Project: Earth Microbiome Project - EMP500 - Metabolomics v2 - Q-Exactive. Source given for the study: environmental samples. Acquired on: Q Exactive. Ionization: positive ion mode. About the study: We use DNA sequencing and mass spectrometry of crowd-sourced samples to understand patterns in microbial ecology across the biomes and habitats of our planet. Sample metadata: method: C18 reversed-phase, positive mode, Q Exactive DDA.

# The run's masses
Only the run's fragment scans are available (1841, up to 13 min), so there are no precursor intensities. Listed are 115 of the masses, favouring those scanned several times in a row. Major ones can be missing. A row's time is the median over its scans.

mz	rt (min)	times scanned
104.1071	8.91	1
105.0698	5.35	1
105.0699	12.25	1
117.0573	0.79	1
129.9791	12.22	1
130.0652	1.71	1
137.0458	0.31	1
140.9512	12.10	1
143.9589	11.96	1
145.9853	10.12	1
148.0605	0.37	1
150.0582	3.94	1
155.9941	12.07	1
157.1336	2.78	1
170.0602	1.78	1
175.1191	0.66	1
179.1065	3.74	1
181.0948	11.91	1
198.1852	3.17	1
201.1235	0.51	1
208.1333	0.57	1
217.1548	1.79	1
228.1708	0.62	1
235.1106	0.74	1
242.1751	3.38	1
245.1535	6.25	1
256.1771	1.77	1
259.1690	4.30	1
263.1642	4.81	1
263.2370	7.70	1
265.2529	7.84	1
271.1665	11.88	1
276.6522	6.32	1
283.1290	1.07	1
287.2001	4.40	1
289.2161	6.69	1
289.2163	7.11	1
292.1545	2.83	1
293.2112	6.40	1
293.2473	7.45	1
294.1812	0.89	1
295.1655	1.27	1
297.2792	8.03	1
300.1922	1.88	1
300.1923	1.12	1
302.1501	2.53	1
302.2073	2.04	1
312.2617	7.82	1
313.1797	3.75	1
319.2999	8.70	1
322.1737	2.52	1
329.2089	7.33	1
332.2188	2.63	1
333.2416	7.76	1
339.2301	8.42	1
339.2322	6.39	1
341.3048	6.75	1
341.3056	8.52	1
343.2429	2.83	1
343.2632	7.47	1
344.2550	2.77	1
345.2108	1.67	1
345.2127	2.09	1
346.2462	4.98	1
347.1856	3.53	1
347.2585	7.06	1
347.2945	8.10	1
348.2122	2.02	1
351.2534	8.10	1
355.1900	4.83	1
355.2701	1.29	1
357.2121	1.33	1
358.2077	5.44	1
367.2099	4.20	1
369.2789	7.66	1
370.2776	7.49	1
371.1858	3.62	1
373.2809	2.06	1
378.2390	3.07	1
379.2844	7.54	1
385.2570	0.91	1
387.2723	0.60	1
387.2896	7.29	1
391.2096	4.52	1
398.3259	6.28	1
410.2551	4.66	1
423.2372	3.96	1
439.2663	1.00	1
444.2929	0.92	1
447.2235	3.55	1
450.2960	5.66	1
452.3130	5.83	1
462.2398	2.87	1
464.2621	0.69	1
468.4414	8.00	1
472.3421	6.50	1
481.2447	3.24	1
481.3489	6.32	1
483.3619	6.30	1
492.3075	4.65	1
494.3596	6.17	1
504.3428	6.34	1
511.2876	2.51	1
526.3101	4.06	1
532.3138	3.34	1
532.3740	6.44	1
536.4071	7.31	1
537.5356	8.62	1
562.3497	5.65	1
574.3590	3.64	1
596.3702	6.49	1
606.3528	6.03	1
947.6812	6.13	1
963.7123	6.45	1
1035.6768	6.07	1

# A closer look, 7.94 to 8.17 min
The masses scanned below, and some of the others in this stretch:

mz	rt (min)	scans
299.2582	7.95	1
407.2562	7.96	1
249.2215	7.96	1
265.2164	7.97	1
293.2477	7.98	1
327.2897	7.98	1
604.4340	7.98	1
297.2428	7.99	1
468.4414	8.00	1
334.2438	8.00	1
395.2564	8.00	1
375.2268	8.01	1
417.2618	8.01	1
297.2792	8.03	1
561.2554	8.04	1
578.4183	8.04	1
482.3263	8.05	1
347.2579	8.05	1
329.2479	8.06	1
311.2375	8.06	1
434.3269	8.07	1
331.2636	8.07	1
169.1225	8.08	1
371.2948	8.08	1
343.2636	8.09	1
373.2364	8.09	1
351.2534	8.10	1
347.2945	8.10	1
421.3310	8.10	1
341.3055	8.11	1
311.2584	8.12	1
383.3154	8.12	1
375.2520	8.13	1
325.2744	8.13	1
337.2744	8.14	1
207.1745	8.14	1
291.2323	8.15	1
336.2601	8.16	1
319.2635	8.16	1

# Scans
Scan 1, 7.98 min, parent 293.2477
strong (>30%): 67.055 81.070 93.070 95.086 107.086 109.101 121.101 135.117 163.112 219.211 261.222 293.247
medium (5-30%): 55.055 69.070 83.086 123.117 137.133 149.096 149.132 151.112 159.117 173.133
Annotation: Lipid FA 18:3 methyl ester (C19H32O2, [M+H]+), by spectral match.
Peak assignments:
  55.055 C4H7+
  67.055 C5H7+
  69.070 C5H9+
  81.070 C6H9+
  83.086 C6H11+
  93.070 C7H9+
  95.086 C7H11+
  107.086 C8H11+
  109.101 C8H13+
  121.101 C9H13+
  123.117 C9H15+
  135.117 C10H15+
  137.133 C10H17+
  149.096 C10H13O+
  149.132 C11H17+
  151.112 C10H15O+
  159.117 C12H15+
  163.112 C11H15O+
  261.222 C18H29O+
  293.247 precursor

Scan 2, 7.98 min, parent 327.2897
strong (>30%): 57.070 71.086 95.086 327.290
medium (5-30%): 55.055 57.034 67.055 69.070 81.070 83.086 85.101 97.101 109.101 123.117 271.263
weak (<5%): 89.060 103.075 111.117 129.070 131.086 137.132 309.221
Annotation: Ion formula C20H39O3+; adduct and structure open.
Peak assignments:
  55.055 C4H7+
  57.034 C3H5O+
  57.070 C4H9+
  67.055 C5H7+
  69.070 C5H9+
  71.086 C5H11+
  81.070 C6H9+
  83.086 C6H11+
  85.101 C6H13+
  95.086 C7H11+
  97.101 C7H13+
  103.075 C5H11O2+
  109.101 C8H13+
  111.117 C8H15+
  123.117 C9H15+
  131.086 C10H11+
  137.132 C10H17+
  271.263 C17H35O2+
  327.290 precursor

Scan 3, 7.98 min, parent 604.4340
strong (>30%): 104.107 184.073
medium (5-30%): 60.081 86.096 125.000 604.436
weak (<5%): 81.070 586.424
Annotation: Level 3: LPC 24:2 | C32H62NO7P | [M+H]+.
Peak assignments:
  60.081 C3H10N+
  86.096 C5H12N+
  104.107 C5H14NO+
  125.000 C2H6O4P+
  184.073 C5H15NO4P+
  604.436 precursor

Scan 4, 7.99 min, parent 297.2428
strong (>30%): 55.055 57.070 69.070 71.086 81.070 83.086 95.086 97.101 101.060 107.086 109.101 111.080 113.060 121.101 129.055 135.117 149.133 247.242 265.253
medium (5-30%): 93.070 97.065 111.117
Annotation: Ion formula C18H33O3+; adduct and structure open.
Peak assignments:
  55.055 C4H7+
  57.070 C4H9+
  69.070 C5H9+
  71.086 C5H11+
  81.070 C6H9+
  83.086 C6H11+
  93.070 C7H9+
  95.086 C7H11+
  97.065 C6H9O+
  97.101 C7H13+
  101.060 C5H9O2+
  107.086 C8H11+
  109.101 C8H13+
  111.080 C7H11O+
  111.117 C8H15+
  113.060 C6H9O2+
  121.101 C9H13+
  129.055 C6H9O3+
  135.117 C10H15+
  149.133 C11H17+

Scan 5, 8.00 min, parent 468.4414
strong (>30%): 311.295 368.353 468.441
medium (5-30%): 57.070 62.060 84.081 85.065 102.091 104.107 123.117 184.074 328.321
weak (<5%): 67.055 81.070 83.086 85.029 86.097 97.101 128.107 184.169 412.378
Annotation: Likely CCCCCCCCCCCCCCCCCC(=O)OCCN1C(C)(C)CC(O)CC1(C)C or a close isomer (C29H57NO3, [M+H]+).
Peak assignments:
  57.070 C4H9+
  62.060 C2H8NO+
  81.070 C6H9+
  84.081 C5H10N+
  85.065 C5H9O+
  102.091 C5H12NO+
  104.107 C5H14NO+
  123.117 C9H15+
  311.295 C20H39O2+
  328.321 C20H42NO2+
  368.353 C23H46NO2+
  468.441 precursor

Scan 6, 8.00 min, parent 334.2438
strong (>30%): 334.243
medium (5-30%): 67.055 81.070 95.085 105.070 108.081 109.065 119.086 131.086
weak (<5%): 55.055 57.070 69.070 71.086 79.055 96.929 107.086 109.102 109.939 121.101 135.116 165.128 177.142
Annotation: Low-mass fragments fit 131.086 C10H11+, 121.101 C9H13+, 119.086 C9H11+, 109.065 C7H9O+, 108.081 C7H10N+, 107.086 C8H11+, 105.070 C8H9+, 95.085 C7H11+, 81.070 C6H9+, 79.055 C6H7+, 71.086 C5H11+, 69.070 C5H9+, 67.055 C5H7+, 57.070 C4H9+, 55.055 C4H7+.

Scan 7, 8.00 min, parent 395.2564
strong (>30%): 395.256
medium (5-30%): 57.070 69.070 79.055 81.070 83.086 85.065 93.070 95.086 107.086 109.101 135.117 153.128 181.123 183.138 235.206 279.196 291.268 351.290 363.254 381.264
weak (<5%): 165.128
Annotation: Best ion formula, uncertain: C26H35O3+. A better scan would help confirm this.
Peak assignments:
  57.070 C4H9+
  69.070 C5H9+
  79.055 C6H7+
  81.070 C6H9+
  83.086 C6H11+
  85.065 C5H9O+
  93.070 C7H9+
  95.086 C7H11+
  107.086 C8H11+
  109.101 C8H13+
  135.117 C10H15+
  153.128 C10H17O+
  165.128 C11H17O+
  181.123 C11H17O2+
  183.138 C11H19O2+
  235.206 C16H27O+
  279.196 C17H27O3+
  395.256 precursor

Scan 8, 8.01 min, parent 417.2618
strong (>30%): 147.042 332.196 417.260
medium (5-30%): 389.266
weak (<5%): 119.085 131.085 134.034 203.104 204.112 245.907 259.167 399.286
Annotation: Best ion formula, uncertain: C23H38NaO5+. A better scan would help confirm this.
Peak assignments:
  147.042 C7H8NaO2+
  332.196 C18H29NaO4+•
  389.266 C22H38NaO4+
  417.260 precursor

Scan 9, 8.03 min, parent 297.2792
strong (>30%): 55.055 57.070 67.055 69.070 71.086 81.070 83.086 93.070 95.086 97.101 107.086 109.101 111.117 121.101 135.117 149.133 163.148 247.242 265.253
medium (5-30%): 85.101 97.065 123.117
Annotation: A weak lead: FA 18:1 methyl ester, C19H36O2, [M+H]+.
Peak assignments:
  55.055 C4H7+
  57.070 C4H9+
  67.055 C5H7+
  69.070 C5H9+
  71.086 C5H11+
  81.070 C6H9+
  83.086 C6H11+
  85.101 C6H13+
  93.070 C7H9+
  95.086 C7H11+
  97.065 C6H9O+
  97.101 C7H13+
  107.086 C8H11+
  109.101 C8H13+
  111.117 C8H15+
  121.101 C9H13+
  123.117 C9H15+
  135.117 C10H15+
  149.133 C11H17+
  163.148 C12H19+
  247.242 C18H31+
  265.253 C18H33O+

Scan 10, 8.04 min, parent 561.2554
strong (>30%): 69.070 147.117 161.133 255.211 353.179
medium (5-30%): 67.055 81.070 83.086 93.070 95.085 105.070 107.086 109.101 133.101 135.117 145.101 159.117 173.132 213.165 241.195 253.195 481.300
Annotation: Best ion formula, uncertain: C27H45O8S2+. Likely class: Steroids and steroid derivatives.
Peak assignments:
  67.055 C5H7+
  69.070 C5H9+
  81.070 C6H9+
  83.086 C6H11+
  93.070 C7H9+
  95.085 C7H11+
  105.070 C8H9+
  107.086 C8H11+
  109.101 C8H13+
  133.101 C10H13+
  135.117 C10H15+
  145.101 C11H13+
  147.117 C11H15+
  159.117 C12H15+
  161.133 C12H17+
  173.132 C13H17+
  241.195 C18H25+
  253.195 C19H25+
  255.211 C19H27+
  353.179 C19H29O4S+

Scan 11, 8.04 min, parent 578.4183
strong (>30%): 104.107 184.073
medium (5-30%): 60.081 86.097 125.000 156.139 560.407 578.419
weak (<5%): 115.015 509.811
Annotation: Lipid: LPC 22:1 (C30H60NO7P, [M+H]+). The chain is known only by its carbons and double bonds.
Peak assignments:
  60.081 C3H10N+
  86.097 C5H12N+
  104.107 C5H14NO+
  125.000 C2H6O4P+
  156.139 C9H18NO+
  184.073 C5H15NO4P+
  560.407 C30H59NO6P+
  578.419 precursor

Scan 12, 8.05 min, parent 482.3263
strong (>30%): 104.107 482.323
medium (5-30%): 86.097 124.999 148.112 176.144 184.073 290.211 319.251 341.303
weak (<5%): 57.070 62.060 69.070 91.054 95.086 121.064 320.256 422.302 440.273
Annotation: Low-mass fragments fit 148.112 C10H14N+, 104.107 C5H14NO+, 86.097 C5H12N+. Often a marker: 104.107 (choline); isomers are possible.

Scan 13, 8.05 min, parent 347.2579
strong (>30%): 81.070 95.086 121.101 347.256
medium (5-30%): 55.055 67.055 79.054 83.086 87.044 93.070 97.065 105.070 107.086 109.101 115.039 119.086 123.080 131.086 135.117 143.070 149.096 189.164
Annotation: Ion formula C22H35O3+; adduct and structure open.
Peak assignments:
  55.055 C4H7+
  67.055 C5H7+
  79.054 C6H7+
  81.070 C6H9+
  83.086 C6H11+
  87.044 C4H7O2+
  93.070 C7H9+
  95.086 C7H11+
  97.065 C6H9O+
  105.070 C8H9+
  107.086 C8H11+
  109.101 C8H13+
  115.039 C5H7O3+
  119.086 C9H11+
  121.101 C9H13+
  123.080 C8H11O+
  131.086 C10H11+
  135.117 C10H15+
  143.070 C7H11O3+
  149.096 C10H13O+
  189.164 C14H21+
  347.256 precursor

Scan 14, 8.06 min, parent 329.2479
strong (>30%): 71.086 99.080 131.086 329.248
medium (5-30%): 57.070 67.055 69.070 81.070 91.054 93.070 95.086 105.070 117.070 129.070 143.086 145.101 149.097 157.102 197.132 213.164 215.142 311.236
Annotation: Ion formula C22H33O2+; adduct and structure open.
Peak assignments:
  57.070 C4H9+
  67.055 C5H7+
  69.070 C5H9+
  71.086 C5H11+
  81.070 C6H9+
  91.054 C7H7+
  93.070 C7H9+
  95.086 C7H11+
  99.080 C6H11O+
  105.070 C8H9+
  117.070 C9H9+
  129.070 C10H9+
  131.086 C10H11+
  143.086 C11H11+
  145.101 C11H13+
  149.097 C10H13O+
  157.102 C12H13+
  197.132 C15H17+
  213.164 C16H21+
  215.142 C15H19O+
  311.236 C22H31O+
  329.248 precursor

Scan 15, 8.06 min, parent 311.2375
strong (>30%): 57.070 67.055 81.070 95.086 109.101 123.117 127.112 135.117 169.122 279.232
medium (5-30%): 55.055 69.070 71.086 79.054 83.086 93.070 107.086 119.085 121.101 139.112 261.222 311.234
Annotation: Ion formula C22H31O+; adduct and structure open. A better scan would help confirm this.
Peak assignments:
  55.055 C4H7+
  57.070 C4H9+
  67.055 C5H7+
  69.070 C5H9+
  71.086 C5H11+
  79.054 C6H7+
  81.070 C6H9+
  83.086 C6H11+
  93.070 C7H9+
  95.086 C7H11+
  107.086 C8H11+
  109.101 C8H13+
  119.085 C9H11+
  121.101 C9H13+
  123.117 C9H15+
  127.112 C8H15O+
  135.117 C10H15+
  139.112 C9H15O+
  261.222 C18H29O+
  311.234 precursor

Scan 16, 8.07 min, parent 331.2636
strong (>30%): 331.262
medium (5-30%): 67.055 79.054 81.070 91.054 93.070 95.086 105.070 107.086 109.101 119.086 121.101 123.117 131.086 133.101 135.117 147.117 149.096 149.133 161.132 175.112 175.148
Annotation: A weak lead: FA 22:4;O, C22H36O3, [M+H-H2O]+.
Peak assignments:
  67.055 C5H7+
  79.054 C6H7+
  81.070 C6H9+
  91.054 C7H7+
  93.070 C7H9+
  95.086 C7H11+
  105.070 C8H9+
  107.086 C8H11+
  109.101 C8H13+
  119.086 C9H11+
  121.101 C9H13+
  123.117 C9H15+
  131.086 C10H11+
  133.101 C10H13+
  135.117 C10H15+
  147.117 C11H15+
  149.096 C10H13O+
  149.133 C11H17+
  161.132 C12H17+
  175.112 C12H15O+
  175.148 C13H19+
  331.262 precursor

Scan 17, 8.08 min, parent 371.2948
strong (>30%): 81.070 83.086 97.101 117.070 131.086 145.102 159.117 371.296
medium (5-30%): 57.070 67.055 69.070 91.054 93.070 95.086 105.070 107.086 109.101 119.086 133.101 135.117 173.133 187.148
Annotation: Low-mass fragments fit 173.133 C13H17+, 159.117 C12H15+, 145.102 C11H13+, 135.117 C10H15+, 133.101 C10H13+, 131.086 C10H11+, 119.086 C9H11+, 117.070 C9H9+, 109.101 C8H13+, 107.086 C8H11+, 105.070 C8H9+, 97.101 C7H13+, 95.086 C7H11+, 93.070 C7H9+, 91.054 C7H7+, 83.086 C6H11+, 81.070 C6H9+, 69.070 C5H9+, 67.055 C5H7+, 57.070 C4H9+. Often a marker: 91.054 (benzyl or tropylium); isomers are possible.

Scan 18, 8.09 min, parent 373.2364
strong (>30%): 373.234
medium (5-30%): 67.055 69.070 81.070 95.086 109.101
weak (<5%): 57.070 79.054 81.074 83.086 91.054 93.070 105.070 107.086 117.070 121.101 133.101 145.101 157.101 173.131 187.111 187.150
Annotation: Likely formula C21H34O4 ([M+Na]+, ion C21H34NaO4+). Another ion of the same compound would help confirm this.
Peak assignments:
  57.070 C4H9+
  67.055 C5H7+
  69.070 C5H9+
  79.054 C6H7+
  81.070 C6H9+
  83.086 C6H11+
  91.054 C7H7+
  93.070 C7H9+
  95.086 C7H11+
  105.070 C8H9+
  107.086 C8H11+
  109.101 C8H13+
  117.070 C9H9+
  121.101 C9H13+
  133.101 C10H13+
  145.101 C11H13+
  157.101 C12H13+
  187.111 C13H15O+
  373.234 precursor

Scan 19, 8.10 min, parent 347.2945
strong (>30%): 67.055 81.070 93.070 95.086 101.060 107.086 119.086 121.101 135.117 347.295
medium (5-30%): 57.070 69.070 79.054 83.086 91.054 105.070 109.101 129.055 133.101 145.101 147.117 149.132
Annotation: A weak lead: FA 23:4, C23H38O2, [M+H]+.
Peak assignments:
  57.070 C4H9+
  67.055 C5H7+
  69.070 C5H9+
  79.054 C6H7+
  81.070 C6H9+
  83.086 C6H11+
  91.054 C7H7+
  93.070 C7H9+
  95.086 C7H11+
  101.060 C5H9O2+
  105.070 C8H9+
  107.086 C8H11+
  109.101 C8H13+
  119.086 C9H11+
  121.101 C9H13+
  133.101 C10H13+
  135.117 C10H15+
  145.101 C11H13+
  147.117 C11H15+
  149.132 C11H17+
  347.295 precursor

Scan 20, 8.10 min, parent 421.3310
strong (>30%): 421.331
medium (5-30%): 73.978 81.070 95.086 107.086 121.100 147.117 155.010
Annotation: Best ion formula, uncertain: C26H45O4+.
Ranked candidates for C26H44O4 [M+H]+:
  CC(C)CC(O)C(O)CC1CCC2C3CC(=O)C4CC(O)CCC4(C)C3CCC12C: 0.17
  CCC(=O)C1C(C2(C)CCC(O)CC2)CCC2(C)C(C(C)CCC(=O)OC)CCC12: 0.04
  CC(C)C=CC(C)C1CCC2C3CC(O)C4(O)CC(O)CC(O)C4(C)C3CCC12C: 0.04
  something else: 0.75
Peak assignments:
  81.070 C6H9+
  95.086 C7H11+
  107.086 C8H11+
  121.100 C9H13+
  147.117 C11H15+
  421.331 precursor

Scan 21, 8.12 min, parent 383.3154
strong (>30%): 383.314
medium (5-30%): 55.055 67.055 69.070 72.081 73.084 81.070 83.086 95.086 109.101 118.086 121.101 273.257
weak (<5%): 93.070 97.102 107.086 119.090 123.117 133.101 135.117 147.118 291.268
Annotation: Ion formula C23H43O4+; adduct and structure open. A better scan would help confirm this.
Peak assignments:
  55.055 C4H7+
  67.055 C5H7+
  69.070 C5H9+
  81.070 C6H9+
  83.086 C6H11+
  93.070 C7H9+
  95.086 C7H11+
  97.102 C7H13+
  107.086 C8H11+
  109.101 C8H13+
  121.101 C9H13+
  123.117 C9H15+
  133.101 C10H13+
  135.117 C10H15+
  273.257 C20H33+
  291.268 C20H35O+
  383.314 precursor

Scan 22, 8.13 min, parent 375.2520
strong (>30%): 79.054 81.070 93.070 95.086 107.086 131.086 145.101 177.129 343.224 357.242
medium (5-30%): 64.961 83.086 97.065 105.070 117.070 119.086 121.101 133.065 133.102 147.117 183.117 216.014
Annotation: Best ion formula, uncertain: C23H35O4+.
Ranked candidates for C23H34O4 [M+H]+:
  Digitoxigenin, CC12CCC(O)CC1CCC1C2CCC2(C)C(C3=CC(=O)OC3)CCC12O: 0.10
  something else: 0.90
Peak assignments:
  79.054 C6H7+
  81.070 C6H9+
  83.086 C6H11+
  93.070 C7H9+
  95.086 C7H11+
  97.065 C6H9O+
  105.070 C8H9+
  107.086 C8H11+
  117.070 C9H9+
  119.086 C9H11+
  121.101 C9H13+
  131.086 C10H11+
  133.065 C9H9O+
  133.102 C10H13+
  145.101 C11H13+
  147.117 C11H15+
  183.117 C14H15+
  357.242 C23H33O3+

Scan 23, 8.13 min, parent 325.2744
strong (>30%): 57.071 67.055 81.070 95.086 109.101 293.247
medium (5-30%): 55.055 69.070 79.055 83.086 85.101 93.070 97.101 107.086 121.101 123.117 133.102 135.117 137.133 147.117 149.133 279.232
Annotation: Ion formula C20H37O3+; adduct and structure open.
Peak assignments:
  55.055 C4H7+
  57.071 C4H9+
  67.055 C5H7+
  69.070 C5H9+
  79.055 C6H7+
  81.070 C6H9+
  83.086 C6H11+
  85.101 C6H13+
  93.070 C7H9+
  95.086 C7H11+
  97.101 C7H13+
  107.086 C8H11+
  109.101 C8H13+
  121.101 C9H13+
  123.117 C9H15+
  133.102 C10H13+
  135.117 C10H15+
  137.133 C10H17+
  147.117 C11H15+
  149.133 C11H17+
  279.232 C18H31O2+
  293.247 C19H33O2+

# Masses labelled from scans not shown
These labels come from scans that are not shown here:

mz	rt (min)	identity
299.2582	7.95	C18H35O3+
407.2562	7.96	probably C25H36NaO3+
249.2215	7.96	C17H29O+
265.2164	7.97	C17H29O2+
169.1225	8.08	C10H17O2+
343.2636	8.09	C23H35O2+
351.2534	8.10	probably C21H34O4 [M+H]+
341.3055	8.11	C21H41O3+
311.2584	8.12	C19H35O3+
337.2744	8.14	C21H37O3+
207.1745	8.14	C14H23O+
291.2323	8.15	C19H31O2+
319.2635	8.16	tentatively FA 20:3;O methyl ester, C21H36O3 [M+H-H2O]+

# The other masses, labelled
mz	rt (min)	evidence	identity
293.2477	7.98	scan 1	putatively FA 18:3 methyl ester, C19H32O2 [M+H]+
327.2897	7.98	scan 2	C20H39O3+
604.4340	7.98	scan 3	LPC 24:2, C32H62NO7P [M+H]+
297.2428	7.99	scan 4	C18H33O3+
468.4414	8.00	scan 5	likely CCCCCCCCCCCCCCCCCC(=O)OCCN1C(C)(C)CC(O)CC1(C)C or an isomer, C29H57NO3 [M+H]+, usually a lab contaminant
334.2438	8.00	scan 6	unlabelled
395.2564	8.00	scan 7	tentatively C26H35O3+
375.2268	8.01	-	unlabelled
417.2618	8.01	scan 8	tentatively C23H38NaO5+
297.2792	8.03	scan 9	tentatively FA 18:1 methyl ester, C19H36O2 [M+H]+
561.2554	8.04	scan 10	tentatively C27H45O8S2+
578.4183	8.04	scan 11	LPC 22:1, C30H60NO7P [M+H]+
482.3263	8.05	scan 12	unlabelled
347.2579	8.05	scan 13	C22H35O3+
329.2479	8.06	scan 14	C22H33O2+
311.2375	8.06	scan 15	probably C22H31O+
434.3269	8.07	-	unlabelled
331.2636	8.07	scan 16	tentatively FA 22:4;O, C22H36O3 [M+H-H2O]+
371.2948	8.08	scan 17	unlabelled
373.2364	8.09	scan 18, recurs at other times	probably C21H34O4 [M+Na]+ (perhaps background, or a peak's tail)
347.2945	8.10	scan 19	tentatively FA 23:4, C23H38O2 [M+H]+
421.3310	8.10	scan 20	tentatively C26H45O4+
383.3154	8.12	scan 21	probably C23H43O4+
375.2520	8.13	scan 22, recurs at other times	tentatively C23H35O4+ (perhaps background, or a peak's tail)
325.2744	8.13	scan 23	C20H37O3+
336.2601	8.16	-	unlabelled